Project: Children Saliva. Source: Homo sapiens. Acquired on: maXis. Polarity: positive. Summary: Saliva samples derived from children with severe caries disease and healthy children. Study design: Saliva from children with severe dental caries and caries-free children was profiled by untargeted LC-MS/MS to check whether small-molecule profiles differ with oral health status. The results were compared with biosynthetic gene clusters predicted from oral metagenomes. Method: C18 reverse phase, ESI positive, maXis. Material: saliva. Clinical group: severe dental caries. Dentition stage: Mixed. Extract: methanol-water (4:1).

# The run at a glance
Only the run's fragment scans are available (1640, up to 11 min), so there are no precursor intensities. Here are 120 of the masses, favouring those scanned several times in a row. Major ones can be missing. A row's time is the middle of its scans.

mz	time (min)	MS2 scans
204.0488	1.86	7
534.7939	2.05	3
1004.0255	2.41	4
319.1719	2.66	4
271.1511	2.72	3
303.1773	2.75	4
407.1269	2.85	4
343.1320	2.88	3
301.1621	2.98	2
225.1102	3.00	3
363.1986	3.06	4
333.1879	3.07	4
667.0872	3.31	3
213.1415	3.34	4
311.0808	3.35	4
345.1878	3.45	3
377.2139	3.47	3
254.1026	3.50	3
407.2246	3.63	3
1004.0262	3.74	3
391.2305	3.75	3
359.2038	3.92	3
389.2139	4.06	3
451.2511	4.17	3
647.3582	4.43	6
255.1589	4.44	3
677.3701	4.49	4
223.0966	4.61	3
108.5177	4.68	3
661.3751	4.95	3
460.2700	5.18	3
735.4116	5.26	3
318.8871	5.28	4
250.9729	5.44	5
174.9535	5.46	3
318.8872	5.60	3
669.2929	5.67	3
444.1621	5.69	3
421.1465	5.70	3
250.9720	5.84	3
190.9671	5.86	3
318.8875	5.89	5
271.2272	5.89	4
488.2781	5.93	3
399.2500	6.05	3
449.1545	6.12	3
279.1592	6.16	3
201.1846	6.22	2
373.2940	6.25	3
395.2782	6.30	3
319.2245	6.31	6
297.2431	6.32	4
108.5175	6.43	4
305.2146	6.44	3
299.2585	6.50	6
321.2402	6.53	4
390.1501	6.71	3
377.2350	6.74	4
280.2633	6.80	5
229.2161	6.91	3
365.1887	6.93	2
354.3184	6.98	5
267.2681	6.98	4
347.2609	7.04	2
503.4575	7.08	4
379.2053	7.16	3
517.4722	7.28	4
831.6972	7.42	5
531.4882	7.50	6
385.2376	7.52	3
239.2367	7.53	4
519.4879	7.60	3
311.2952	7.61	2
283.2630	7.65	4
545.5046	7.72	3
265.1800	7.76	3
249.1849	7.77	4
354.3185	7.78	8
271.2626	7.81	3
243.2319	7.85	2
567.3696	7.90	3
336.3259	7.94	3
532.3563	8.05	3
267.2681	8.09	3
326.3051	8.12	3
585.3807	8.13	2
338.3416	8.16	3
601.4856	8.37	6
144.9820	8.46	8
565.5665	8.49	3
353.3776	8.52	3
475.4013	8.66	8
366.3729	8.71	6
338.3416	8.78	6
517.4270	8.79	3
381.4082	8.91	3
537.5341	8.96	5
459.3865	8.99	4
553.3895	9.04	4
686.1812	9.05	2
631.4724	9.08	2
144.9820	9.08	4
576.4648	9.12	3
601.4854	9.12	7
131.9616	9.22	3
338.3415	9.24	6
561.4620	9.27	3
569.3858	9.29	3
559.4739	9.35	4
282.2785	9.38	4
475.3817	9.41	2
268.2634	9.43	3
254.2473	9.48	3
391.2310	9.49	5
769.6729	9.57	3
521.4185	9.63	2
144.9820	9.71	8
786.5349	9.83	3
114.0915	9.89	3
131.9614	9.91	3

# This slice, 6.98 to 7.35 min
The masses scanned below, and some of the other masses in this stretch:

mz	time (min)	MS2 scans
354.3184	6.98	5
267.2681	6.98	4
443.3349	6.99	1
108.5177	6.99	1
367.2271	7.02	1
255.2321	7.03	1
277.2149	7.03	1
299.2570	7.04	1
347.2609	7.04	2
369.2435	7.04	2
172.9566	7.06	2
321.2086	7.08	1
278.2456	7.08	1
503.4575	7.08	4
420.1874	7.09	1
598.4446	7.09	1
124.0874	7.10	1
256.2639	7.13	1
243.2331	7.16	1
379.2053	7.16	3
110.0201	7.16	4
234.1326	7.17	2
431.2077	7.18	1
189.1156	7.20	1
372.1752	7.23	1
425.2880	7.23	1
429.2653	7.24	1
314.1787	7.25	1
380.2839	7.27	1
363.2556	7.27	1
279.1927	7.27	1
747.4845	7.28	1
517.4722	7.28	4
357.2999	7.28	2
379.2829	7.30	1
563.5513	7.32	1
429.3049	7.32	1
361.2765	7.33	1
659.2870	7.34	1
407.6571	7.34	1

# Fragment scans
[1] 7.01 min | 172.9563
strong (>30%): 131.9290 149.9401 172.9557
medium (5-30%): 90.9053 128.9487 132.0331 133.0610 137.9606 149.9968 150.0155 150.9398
Likely inorganic or metal-containing ion.

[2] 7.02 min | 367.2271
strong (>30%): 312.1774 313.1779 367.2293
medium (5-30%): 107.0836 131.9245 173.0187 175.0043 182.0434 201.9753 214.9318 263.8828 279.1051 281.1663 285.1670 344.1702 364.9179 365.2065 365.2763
Ion formula probably C24H31O3+. Some main peaks are unassigned, so the spectrum may be mixed.

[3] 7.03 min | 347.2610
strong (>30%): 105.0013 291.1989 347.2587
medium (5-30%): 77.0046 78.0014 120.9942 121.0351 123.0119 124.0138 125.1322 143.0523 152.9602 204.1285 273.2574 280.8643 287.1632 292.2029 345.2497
Ion formula probably C19H39O3S+. This scan alone may not settle the call.
Peaks:
  347.2587 = C19H39O3S+ (precursor)
  291.1989 = C15H31O3S+ (loss of C4H8)
  143.0523 = C7H11OS+
  125.1322 = C9H17+
  123.0119 = C3H7O3S+
  120.9942 = C3H5O3S+
  105.0013 = C3H5O2S+
  77.0046 = C2H5OS+

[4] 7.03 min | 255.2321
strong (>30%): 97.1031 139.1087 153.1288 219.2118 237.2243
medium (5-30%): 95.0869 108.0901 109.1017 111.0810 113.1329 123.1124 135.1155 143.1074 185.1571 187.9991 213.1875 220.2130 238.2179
Ion formula C16H31O2+; adduct and structure open.

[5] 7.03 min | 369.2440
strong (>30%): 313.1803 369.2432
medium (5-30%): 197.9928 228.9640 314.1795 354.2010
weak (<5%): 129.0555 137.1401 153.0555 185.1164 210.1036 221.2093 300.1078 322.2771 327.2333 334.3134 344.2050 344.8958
Likely formula C19H38O3S ([M+Na]+, ion C19H38NaO3S+). Another ion of the same compound would help confirm this.
Peaks:
  327.2333 = C17H36NaO2S+ (loss of C2H2O)
  313.1803 = C15H30NaO3S+ (loss of C4H8)
  185.1164 = C10H17O3+
  129.0555 = C6H9O3+

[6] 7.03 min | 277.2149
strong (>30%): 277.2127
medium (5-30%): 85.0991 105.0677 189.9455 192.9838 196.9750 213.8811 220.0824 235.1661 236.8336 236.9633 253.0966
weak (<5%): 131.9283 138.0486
Ion formula probably C16H30NaO2+. Another ion of the same compound would help confirm this.

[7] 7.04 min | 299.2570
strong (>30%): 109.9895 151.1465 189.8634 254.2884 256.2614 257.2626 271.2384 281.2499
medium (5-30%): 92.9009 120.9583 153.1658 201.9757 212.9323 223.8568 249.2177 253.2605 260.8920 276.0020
Ion formula probably C18H35O3+. This scan alone may not settle the call. Some main peaks are unassigned, so the spectrum may be mixed.

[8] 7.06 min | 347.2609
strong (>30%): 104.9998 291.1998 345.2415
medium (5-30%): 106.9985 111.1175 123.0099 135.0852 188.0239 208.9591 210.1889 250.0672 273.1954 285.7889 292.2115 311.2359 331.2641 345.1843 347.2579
Appears at about the same time as scan 5, and together they fit one molecule, C19H38O3S, as [M+Na]+ there and [M+H]+ here. That would make the ion C19H39O3S+.

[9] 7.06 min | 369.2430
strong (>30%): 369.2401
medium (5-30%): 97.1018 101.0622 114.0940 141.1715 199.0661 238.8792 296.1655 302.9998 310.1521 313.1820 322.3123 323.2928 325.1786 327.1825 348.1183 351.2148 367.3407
Ion formula probably C24H33O3+.

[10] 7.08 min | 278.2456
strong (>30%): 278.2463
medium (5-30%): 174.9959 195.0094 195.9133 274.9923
Ion formula probably C16H33NNaO+. Another ion of the same compound would help confirm this.

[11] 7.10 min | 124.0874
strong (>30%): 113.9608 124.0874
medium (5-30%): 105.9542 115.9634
Ion formula probably C6H10N3+. This scan alone may not settle the call.

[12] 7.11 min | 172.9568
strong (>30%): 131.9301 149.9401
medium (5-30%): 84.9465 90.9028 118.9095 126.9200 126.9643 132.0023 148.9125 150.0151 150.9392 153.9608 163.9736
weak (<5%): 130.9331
Likely inorganic or metal-containing ion.

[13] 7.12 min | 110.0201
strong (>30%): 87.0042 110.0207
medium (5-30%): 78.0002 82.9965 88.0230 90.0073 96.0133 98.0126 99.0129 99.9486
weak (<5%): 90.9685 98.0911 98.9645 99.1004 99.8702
Likely inorganic or metal-containing ion. This scan alone may not settle the call.

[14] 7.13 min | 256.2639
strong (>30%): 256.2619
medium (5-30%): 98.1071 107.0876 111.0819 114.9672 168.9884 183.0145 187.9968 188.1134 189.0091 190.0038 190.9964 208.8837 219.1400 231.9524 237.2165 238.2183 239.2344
Ion formula probably C16H34NO+.

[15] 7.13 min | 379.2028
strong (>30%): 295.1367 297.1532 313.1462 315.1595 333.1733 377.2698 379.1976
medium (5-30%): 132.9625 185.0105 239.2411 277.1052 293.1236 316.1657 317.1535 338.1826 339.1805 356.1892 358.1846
Ion formula probably C23H27N2O3+.
Peaks:
  379.1976 = C23H27N2O3+ (precursor)
  339.1805 = C21H25NO3+•
  333.1733 = C22H23NO2+•
  317.1535 = C22H21O2+ (loss of CH6N2O)
  315.1595 = C22H21NO+•
  313.1462 = C22H19NO+•
  295.1367 = C22H17N+•

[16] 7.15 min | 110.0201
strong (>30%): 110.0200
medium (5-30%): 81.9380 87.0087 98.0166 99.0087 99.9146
Likely inorganic or metal-containing ion. This scan alone may not settle the call.

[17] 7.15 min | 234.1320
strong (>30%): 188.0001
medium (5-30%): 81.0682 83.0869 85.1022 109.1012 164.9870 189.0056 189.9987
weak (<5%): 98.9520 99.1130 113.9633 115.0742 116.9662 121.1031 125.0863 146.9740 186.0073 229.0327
By mass alone: 109.1012 C8H13+. No formula scored well. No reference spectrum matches.

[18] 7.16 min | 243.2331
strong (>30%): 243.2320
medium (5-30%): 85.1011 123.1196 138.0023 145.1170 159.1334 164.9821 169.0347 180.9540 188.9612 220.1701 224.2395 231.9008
Ion formula probably C15H31O2+. This scan alone may not settle the call.

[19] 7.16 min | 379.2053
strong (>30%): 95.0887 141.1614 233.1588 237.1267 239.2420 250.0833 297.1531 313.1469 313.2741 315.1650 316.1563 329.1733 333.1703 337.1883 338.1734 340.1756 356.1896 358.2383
No formula scored well. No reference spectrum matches.

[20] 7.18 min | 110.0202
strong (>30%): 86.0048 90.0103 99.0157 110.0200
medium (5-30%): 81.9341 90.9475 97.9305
Likely inorganic or metal-containing ion. This scan alone may not settle the call.

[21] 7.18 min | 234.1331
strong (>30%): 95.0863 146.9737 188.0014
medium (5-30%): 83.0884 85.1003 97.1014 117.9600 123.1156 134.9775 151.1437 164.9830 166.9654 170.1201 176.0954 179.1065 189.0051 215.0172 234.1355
By mass alone: 97.1014 C7H13+, 95.0863 C7H11+, 85.1003 C6H13+. No formula scored well. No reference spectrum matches.

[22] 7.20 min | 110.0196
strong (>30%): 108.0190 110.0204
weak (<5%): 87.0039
Likely inorganic or metal-containing ion. This scan alone may not settle the call.

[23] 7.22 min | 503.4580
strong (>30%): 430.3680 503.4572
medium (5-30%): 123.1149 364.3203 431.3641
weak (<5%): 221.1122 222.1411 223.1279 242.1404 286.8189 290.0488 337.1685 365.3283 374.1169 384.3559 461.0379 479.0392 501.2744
Ranked ion formulas (unconfirmed): C32H59N2O2+ 0.23. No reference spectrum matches.

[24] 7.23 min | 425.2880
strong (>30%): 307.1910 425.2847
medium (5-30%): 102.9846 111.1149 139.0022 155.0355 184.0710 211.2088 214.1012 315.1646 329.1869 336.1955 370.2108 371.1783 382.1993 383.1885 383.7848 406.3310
Ion formula probably C22H42NaO6+. Another ion of the same compound would help confirm this.

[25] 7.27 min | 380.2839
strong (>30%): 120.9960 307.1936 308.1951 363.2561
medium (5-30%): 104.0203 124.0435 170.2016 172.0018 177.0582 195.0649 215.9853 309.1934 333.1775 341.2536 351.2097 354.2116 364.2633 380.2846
Precursor loses NH3 to 363.2561. Ranked ion formulas (unconfirmed): C19H42NO4S+ 0.20. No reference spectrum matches.

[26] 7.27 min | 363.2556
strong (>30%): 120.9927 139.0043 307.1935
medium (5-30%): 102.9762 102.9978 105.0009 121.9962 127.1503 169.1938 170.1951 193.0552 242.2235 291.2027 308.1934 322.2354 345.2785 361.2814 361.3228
Ion formula probably C19H39O4S+. This scan alone may not settle the call. Some main peaks are unassigned, so the spectrum may be mixed.

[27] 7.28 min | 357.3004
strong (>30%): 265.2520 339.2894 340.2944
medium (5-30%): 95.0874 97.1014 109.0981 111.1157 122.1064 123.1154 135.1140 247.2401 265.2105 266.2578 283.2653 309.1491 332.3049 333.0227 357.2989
Likely formula C21H40O4 ([M+H]+, ion C21H41O4+). This scan alone may not settle the call.
Peaks:
  357.2989 = C21H41O4+ (precursor)
  339.2894 = C21H39O3+ (loss of H2O)
  265.2520 = C18H33O+ (loss of C3H8O3)
  247.2401 = C18H31+
  111.1157 = C8H15+
  97.1014 = C7H13+

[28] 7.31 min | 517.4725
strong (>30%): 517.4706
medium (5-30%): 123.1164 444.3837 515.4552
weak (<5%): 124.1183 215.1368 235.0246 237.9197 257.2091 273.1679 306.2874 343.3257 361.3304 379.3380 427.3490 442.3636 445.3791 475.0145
By mass alone: 123.1164 C9H15+. Ranked ion formulas (unconfirmed): C33H61N2O2+ 0.13. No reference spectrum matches.

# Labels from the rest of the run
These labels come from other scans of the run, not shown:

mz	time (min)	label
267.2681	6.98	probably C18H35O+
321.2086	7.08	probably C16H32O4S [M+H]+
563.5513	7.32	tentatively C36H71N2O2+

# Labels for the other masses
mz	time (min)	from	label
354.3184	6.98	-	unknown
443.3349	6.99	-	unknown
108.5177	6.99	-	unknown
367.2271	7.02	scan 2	tentatively C24H31O3+ (the spectrum may be mixed)
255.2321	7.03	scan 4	probably C16H31O2+
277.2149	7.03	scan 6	tentatively C16H30NaO2+
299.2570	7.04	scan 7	tentatively C18H35O3+ (the spectrum may be mixed)
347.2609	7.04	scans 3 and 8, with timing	probably [M+H]+ of the molecule that gives 369.2435 (C19H38O3S)
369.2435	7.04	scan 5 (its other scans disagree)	probably C19H38O3S [M+Na]+
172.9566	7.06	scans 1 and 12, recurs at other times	probably an inorganic or metal-containing ion (perhaps background, or a peak's tail)
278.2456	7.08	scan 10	tentatively C16H33NNaO+
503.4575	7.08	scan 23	unknown
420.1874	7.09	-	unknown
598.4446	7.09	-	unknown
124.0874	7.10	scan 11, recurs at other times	tentatively C6H10N3+ (perhaps background, or a peak's tail)
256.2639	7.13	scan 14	tentatively C16H34NO+
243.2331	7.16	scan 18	tentatively C15H31O2+
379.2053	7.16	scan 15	tentatively C23H27N2O3+
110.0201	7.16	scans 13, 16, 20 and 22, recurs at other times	probably an inorganic or metal-containing ion (perhaps background, or a peak's tail)
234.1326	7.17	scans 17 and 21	unknown
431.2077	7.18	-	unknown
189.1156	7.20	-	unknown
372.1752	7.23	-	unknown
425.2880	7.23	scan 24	tentatively C22H42NaO6+
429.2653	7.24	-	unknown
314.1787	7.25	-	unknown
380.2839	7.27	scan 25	unknown
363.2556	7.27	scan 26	tentatively C19H39O4S+ (the spectrum may be mixed)
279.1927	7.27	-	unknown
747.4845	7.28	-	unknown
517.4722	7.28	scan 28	unknown
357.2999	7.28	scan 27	probably C21H40O4 [M+H]+
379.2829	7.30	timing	probably [M+Na]+ of the molecule that gives 357.2999 (C21H40O4)
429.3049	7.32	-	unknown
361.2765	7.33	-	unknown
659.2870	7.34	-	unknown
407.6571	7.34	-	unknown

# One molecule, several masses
- At 7.04 min, 2 masses probably come from one molecule, C19H38O3S: 369.2435 [M+Na]+ and 347.2609 [M+H]+.
- At 7.28 min, 2 masses probably come from one molecule, C21H40O4: 357.2999 [M+H]+ and 379.2829 [M+Na]+.